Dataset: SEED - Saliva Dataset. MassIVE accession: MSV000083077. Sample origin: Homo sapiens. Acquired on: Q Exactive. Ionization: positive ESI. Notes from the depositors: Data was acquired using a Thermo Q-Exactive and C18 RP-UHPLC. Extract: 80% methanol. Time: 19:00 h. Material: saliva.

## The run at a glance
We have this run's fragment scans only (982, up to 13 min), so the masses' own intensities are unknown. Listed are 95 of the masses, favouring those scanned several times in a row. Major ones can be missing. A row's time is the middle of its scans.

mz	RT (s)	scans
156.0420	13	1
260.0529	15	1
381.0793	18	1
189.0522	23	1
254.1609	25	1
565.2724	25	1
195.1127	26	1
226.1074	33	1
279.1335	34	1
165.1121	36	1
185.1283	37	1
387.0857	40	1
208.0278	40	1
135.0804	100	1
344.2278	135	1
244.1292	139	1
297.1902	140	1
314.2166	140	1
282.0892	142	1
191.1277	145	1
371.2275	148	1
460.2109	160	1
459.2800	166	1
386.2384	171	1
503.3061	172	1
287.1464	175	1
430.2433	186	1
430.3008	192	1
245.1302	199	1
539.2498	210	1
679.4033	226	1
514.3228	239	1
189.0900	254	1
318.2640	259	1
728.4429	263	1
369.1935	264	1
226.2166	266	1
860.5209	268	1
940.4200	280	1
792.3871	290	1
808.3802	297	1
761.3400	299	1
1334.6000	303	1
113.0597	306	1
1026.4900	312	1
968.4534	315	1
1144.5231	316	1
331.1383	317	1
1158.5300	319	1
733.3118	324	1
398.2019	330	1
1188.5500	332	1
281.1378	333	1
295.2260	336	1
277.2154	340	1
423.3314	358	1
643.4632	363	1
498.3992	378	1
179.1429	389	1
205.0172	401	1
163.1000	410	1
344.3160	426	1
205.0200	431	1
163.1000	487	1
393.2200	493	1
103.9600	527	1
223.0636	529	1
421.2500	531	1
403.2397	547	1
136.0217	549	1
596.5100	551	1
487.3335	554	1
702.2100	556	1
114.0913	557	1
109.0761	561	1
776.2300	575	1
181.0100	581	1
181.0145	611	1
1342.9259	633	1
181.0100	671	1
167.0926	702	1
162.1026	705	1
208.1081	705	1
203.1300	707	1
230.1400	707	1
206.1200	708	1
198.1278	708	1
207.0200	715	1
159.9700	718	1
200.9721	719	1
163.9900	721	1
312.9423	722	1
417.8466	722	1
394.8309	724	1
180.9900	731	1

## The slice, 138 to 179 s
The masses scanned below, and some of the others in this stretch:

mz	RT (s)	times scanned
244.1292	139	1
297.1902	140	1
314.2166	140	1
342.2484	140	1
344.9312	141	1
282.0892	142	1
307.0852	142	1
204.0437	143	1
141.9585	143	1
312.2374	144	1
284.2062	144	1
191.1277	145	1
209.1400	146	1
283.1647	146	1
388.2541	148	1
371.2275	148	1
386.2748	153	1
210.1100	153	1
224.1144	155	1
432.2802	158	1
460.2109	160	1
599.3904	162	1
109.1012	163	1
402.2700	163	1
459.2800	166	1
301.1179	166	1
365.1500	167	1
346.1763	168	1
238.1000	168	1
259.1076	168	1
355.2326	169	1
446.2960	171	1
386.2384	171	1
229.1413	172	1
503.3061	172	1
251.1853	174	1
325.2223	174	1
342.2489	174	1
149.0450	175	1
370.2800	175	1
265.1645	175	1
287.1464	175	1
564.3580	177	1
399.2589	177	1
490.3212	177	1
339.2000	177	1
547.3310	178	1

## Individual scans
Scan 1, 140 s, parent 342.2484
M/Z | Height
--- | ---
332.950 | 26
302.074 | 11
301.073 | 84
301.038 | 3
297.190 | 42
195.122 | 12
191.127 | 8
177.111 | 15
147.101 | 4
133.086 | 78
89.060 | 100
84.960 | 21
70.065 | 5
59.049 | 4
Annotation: Likely formula C15H32O7 ([M+NH4]+, ion C15H36NO7+). This scan alone may not settle the call.
Structure candidates for C15H32O7 [M+NH4]+, most likely first:
CC(C)OCCOCCOCCOCCOCCOCCO: 0.10
CCCOCCOCCOCCOCCOCCOCCO: 0.03
not listed: 0.87
Peak assignments:
m/z 59.049 C3H7O+
m/z 89.060 C4H9O2+
m/z 133.086 C6H13O3+
m/z 147.101 C7H15O3+
m/z 177.111 C8H17O4+
m/z 195.122 C8H19O5+
m/z 297.190 C13H29O7+ (loss of C2H7N)

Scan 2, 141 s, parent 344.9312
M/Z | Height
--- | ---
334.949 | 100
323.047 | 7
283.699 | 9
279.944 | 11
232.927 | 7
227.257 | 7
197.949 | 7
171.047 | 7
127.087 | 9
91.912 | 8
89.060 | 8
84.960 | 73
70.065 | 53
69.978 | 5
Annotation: Reads as inorganic or metal-containing ion.

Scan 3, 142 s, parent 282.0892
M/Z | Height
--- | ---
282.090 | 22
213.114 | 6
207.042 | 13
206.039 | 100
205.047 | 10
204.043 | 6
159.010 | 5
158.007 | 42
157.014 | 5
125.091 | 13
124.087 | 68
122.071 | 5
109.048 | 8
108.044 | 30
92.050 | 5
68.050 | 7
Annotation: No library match. Formula: undetermined. Small ions: 124.087 C6H10N3+, 108.044 C6H6NO+, 68.050 C4H6N+.

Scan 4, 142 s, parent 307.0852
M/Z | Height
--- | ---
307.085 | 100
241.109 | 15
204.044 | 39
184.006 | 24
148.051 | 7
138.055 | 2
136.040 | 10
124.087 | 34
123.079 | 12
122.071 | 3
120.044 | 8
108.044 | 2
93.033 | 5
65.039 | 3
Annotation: Likely Cc1cc(C)nc(NS(=O)(=O)c2ccc(NC=O)cc2)n1 (C13H14N4O3S, [M+H]+). Class: Benzene and substituted derivatives.
Structure candidates for C13H14N4O3S [M+H]+, most likely first:
Cc1cc(C)nc(NS(=O)(=O)c2ccc(NC=O)cc2)n1: 0.73
not listed: 0.27
Peak assignments:
m/z 65.039 C5H5+
m/z 93.033 C6H5O+
m/z 108.044 C6H6NO+
m/z 120.044 C7H6NO+ (piece *c1ccc(NC=O)cc1)
m/z 122.071 C6H8N3+ (piece *Nc1nc(C)cc(C)n1)
m/z 123.079 C6H9N3+•
m/z 124.087 C6H10N3+ (piece *Nc1nc(C)cc(C)n1)
m/z 136.040 C7H6NO2+
m/z 138.055 C7H8NO2+
m/z 148.051 C7H6N3O+
m/z 184.006 C7H6NO3S+ (piece *S(=O)(=O)c1ccc(NC=O)cc1)
m/z 204.044 C6H10N3O3S+
m/z 241.109 C13H13N4O+ (loss of H2O2S)
m/z 307.085 C13H15N4O3S+ (precursor)

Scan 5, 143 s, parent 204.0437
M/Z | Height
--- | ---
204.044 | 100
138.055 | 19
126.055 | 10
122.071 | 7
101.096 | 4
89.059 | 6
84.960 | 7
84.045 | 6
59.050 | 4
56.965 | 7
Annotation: Best ion formula, uncertain: C6H10N3O3S+. Another ion of the same compound would help confirm this.

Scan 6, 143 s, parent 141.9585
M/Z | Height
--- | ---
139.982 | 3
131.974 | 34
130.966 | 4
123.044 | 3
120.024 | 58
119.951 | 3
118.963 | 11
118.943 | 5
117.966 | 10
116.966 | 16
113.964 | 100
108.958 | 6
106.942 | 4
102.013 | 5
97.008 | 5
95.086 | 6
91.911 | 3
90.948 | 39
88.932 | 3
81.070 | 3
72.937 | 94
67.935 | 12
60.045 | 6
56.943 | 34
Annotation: Reads as inorganic or metal-containing ion.

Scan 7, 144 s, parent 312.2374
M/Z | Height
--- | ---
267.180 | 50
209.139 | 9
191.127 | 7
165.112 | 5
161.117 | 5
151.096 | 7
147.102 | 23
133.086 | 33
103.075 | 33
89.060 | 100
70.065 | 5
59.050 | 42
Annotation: Likely formula C14H30O6 ([M+NH4]+, ion C14H34NO6+). This scan alone may not settle the call.
Peak assignments:
m/z 59.050 C3H7O+
m/z 89.060 C4H9O2+
m/z 103.075 C5H11O2+
m/z 133.086 C6H13O3+
m/z 147.102 C7H15O3+
m/z 151.096 C6H15O4+
m/z 161.117 C8H17O3+
m/z 165.112 C7H17O4+
m/z 209.139 C9H21O5+
m/z 267.180 C12H27O6+ (loss of C2H7N)

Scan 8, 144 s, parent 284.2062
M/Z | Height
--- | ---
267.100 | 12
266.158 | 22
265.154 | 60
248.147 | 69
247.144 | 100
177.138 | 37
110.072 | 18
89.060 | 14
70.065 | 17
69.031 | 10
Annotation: The ion is C12H30NO6+. This scan alone may not settle the call.

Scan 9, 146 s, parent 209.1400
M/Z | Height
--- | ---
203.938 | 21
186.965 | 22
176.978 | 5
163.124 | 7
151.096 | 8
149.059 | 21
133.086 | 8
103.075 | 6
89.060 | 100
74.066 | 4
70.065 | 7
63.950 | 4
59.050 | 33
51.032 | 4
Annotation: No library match. Formula: undetermined. Small ions: 133.086 C6H13O3+, 89.060 C4H9O2+, 70.065 C4H8N+, 59.050 C3H7O+.

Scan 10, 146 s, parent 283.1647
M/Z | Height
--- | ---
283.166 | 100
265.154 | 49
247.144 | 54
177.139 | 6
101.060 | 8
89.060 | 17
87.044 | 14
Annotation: Likely formula C14H22N2O4 ([M+H]+, ion C14H23N2O4+).
Peak assignments:
m/z 87.044 C4H7O2+
m/z 101.060 C5H9O2+
m/z 177.139 C11H17N2+
m/z 247.144 C14H19N2O2+ (loss of 2 H2O)
m/z 265.154 C14H21N2O3+ (loss of H2O)
m/z 283.166 C14H23N2O4+ (precursor)

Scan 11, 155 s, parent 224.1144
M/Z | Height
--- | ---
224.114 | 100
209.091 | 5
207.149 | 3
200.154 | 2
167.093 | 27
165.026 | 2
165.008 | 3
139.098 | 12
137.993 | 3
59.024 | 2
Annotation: Best ion formula, uncertain: C9H14N5O2+.
Structure candidates for C9H13N5O2 [M+H]+, most likely first:
8-(dimethylamino)-1,3-dimethyl-7H-purine-2,6-dione, CN(C)c1nc2c([nH]1)c(=O)n(C)c(=O)n2C: 0.20
1,3,7-trimethyl-8-(methylamino)purine-2,6-dione, CNc1nc2c(c(=O)n(C)c(=O)n2C)n1C: 0.06
8-amino-3-ethyl-1,7-dimethylpurine-2,6-dione, CCn1c(=O)n(C)c(=O)c2c1nc(N)n2C: 0.06
not listed: 0.68
Peak assignments:
m/z 139.098 C6H11N4+ (loss of C3H3NO2)
m/z 167.093 C7H11N4O+ (loss of C2H3NO)
m/z 209.091 C8H11N5O2+•
m/z 224.114 C9H14N5O2+ (precursor)

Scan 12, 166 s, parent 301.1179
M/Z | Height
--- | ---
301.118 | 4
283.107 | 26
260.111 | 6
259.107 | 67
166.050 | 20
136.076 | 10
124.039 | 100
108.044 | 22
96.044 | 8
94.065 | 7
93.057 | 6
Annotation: The ion is C16H17N2O4+. Class: Benzene and substituted derivatives.
Peak assignments:
m/z 94.065 C6H8N+
m/z 96.044 C5H6NO+
m/z 108.044 C6H6NO+
m/z 124.039 C6H6NO2+
m/z 136.076 C8H10NO+
m/z 166.050 C8H8NO3+
m/z 259.107 C14H15N2O3+ (loss of C2H2O)
m/z 283.107 C16H15N2O3+ (loss of H2O)
m/z 301.118 C16H17N2O4+ (precursor)

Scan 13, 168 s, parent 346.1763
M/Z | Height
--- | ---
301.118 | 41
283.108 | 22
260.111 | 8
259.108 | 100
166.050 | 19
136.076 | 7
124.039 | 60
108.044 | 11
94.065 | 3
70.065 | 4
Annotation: Likely formula C18H20N2O4 ([M+NH4]+, ion C18H24N3O4+). Class: Benzene and substituted derivatives.
Peak assignments:
m/z 108.044 C6H6NO+
m/z 124.039 C6H6NO2+
m/z 136.076 C8H10NO+
m/z 166.050 C8H8NO3+
m/z 259.108 C14H15N2O3+ (loss of C4H9NO)
m/z 283.108 C16H15N2O3+
m/z 301.118 C16H17N2O4+ (loss of C2H7N)

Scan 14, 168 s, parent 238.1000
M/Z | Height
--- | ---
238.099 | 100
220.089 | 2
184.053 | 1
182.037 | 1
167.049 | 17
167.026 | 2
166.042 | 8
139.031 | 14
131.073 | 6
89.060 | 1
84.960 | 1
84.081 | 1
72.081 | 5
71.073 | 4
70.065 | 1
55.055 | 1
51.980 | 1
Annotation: [M+H-H2O]+ of Radafaxine (C13H18ClNO2); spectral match. O1CC(C)(C)NC(C)C1(O)c1cccc(Cl)c1 Could also be hydroxybupropion (CC(NC(C)(C)CO)C(=O)c1cccc(Cl)c1). Compound class: Organoheterocyclic compounds / Oxazinanes.
Peak assignments:
m/z 55.055 C4H7+
m/z 70.065 C4H8N+
m/z 72.081 C4H10N+
m/z 131.073 C9H9N+•
m/z 139.031 C8H8Cl+ (loss of C5H9NO)
m/z 166.042 C9H9ClN+ (loss of C4H8O)
m/z 167.026 C9H8ClO+ (loss of C4H9N)
m/z 167.049 C9H10ClN+•
m/z 182.037 C9H9ClNO+ (loss of C4H8)
m/z 184.053 C9H11ClNO+ (loss of C4H6)
m/z 220.089 C13H15ClN+ (loss of H2O)
m/z 238.099 C13H17ClNO+ (precursor)

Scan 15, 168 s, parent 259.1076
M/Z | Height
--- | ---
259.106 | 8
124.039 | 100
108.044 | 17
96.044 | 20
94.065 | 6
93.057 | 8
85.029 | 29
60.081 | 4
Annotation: The ion is C14H15N2O3+. Class: Benzene and substituted derivatives.
Peak assignments:
m/z 85.029 C4H5O2+
m/z 94.065 C6H8N+
m/z 96.044 C5H6NO+
m/z 108.044 C6H6NO+
m/z 124.039 C6H6NO2+
m/z 259.106 C14H15N2O3+ (precursor)

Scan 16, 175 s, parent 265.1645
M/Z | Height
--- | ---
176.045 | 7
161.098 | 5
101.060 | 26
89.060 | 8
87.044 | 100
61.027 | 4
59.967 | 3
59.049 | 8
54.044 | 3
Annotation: Tentatively 18-Crown-6, C1COCCOCCOCCOCCOCCO1 (C12H24O6, [M+H]+).
Structure candidates for C12H24O6 [M+H]+, most likely first:
18-Crown-6, C1COCCOCCOCCOCCOCCO1: 0.52
2-[2-[2-(2-ethoxyethoxy)ethoxy]ethoxy]ethyl acetate, CCOCCOCCOCCOCCOC(C)=O (in silico): 0.05
not listed: 0.43
Peak assignments:
m/z 59.049 C3H7O+
m/z 87.044 C4H7O2+
m/z 89.060 C4H9O2+
m/z 101.060 C5H9O2+

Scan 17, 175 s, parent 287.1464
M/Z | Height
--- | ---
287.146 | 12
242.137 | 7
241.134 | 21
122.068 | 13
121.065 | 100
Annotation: Comes out with scan 16, and the two masses fit one molecule, C12H24O6, as [M+H]+ there and [M+Na]+ here. That would make the ion C12H24NaO6+.
Peak assignments:
m/z 121.065 C8H9O+
m/z 287.146 C12H24NaO6+ (precursor)

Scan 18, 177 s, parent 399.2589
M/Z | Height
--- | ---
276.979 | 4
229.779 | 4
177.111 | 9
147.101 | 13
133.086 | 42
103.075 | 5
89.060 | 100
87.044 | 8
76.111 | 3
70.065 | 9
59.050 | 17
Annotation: Likely formula C18H38O9 ([M+H]+, ion C18H39O9+). Class: Organooxygen compounds.
Peak assignments:
m/z 59.050 C3H7O+
m/z 87.044 C4H7O2+
m/z 89.060 C4H9O2+
m/z 103.075 C5H11O2+
m/z 133.086 C6H13O3+
m/z 147.101 C7H15O3+
m/z 177.111 C8H17O4+

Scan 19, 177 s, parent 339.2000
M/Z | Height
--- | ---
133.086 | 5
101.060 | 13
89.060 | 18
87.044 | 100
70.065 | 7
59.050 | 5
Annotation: Likely formula C15H30O8 ([M+H]+, ion C15H31O8+).
Structure candidates for C15H30O8 [M+H]+, most likely first:
COCCOCCOCCOCCOCCOCCC(=O)OC: 0.10
CCOC(=O)COCCOCCOCCOCCOCCOC: 0.04
not listed: 0.86
Peak assignments:
m/z 59.050 C3H7O+
m/z 87.044 C4H7O2+
m/z 89.060 C4H9O2+
m/z 101.060 C5H9O2+
m/z 133.086 C6H13O3+

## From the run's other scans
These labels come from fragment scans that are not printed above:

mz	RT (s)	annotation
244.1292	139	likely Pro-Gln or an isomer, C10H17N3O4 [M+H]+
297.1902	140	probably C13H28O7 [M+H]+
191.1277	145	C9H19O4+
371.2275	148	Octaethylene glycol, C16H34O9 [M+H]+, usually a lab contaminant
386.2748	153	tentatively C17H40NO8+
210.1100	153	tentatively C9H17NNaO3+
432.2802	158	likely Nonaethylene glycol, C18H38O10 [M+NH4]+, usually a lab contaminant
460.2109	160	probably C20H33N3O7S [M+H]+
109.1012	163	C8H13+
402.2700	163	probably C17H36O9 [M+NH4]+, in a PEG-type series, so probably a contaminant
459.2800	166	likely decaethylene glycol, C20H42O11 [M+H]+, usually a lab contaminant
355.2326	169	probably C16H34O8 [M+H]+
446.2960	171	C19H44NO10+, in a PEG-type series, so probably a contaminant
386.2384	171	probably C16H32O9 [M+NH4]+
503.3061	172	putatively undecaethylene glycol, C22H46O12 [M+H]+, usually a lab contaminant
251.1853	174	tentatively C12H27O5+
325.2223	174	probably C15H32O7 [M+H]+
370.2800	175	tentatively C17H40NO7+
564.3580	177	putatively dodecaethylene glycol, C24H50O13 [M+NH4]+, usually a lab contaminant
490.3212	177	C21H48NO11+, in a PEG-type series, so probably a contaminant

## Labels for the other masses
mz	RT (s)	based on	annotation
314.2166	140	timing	probably [M+NH4]+ of the molecule that gives 297.1902 (C13H28O7)
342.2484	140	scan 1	probably C15H32O7 [M+NH4]+
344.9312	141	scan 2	probably an inorganic or metal-containing ion
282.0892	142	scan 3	unknown
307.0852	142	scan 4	likely Cc1cc(C)nc(NS(=O)(=O)c2ccc(NC=O)cc2)n1, C13H14N4O3S [M+H]+
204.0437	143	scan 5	tentatively C6H10N3O3S+
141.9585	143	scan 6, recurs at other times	probably an inorganic or metal-containing ion (perhaps background, or a peak's tail)
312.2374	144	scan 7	probably C14H30O6 [M+NH4]+
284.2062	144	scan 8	probably C12H30NO6+, in a PEG-type series, so probably a contaminant
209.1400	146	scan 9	unknown
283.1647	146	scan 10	probably C14H22N2O4 [M+H]+
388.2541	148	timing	probably [M+NH4]+ of the molecule that gives 371.2275 (Octaethylene glycol), usually a lab contaminant
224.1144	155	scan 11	tentatively C9H14N5O2+
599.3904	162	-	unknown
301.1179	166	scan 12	C16H17N2O4+
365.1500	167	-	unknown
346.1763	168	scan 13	probably C18H20N2O4 [M+NH4]+
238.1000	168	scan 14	putatively Radafaxine or an isomer, C13H18ClNO2 [M+H-H2O]+
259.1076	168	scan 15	C14H15N2O3+
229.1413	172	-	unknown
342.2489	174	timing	probably [M+NH4]+ of the molecule that gives 325.2223 (C15H32O7)
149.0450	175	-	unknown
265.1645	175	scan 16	tentatively 18-Crown-6, C12H24O6 [M+H]+, usually a lab contaminant
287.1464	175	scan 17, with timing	probably [M+Na]+ of the molecule that gives 265.1645 (tentatively 18-Crown-6), usually a lab contaminant
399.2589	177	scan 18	probably C18H38O9 [M+H]+
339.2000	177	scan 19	probably C15H30O8 [M+H]+
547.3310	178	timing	probably [M+H]+ of the molecule that gives 564.3580 (putatively dodecaethylene glycol), usually a lab contaminant

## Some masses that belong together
- At 140 s, 2 masses probably come from one molecule, C13H28O7: 297.1902 [M+H]+ and 314.2166 [M+NH4]+.
- At 148 s, 2 masses probably come from one molecule, Octaethylene glycol (C16H34O9), usually a lab contaminant: 371.2275 [M+H]+ and 388.2541 [M+NH4]+.
- At 174 s, 2 masses probably come from one molecule, C15H32O7: 325.2223 [M+H]+ and 342.2489 [M+NH4]+.
- At 175 s, 2 masses probably come from one molecule, tentatively 18-Crown-6 (C12H24O6), usually a lab contaminant: 265.1645 [M+H]+ and 287.1464 [M+Na]+.
- At 177 s, 2 masses probably come from one molecule, putatively dodecaethylene glycol (C24H50O13), usually a lab contaminant: 564.3580 [M+NH4]+ and 547.3310 [M+H]+.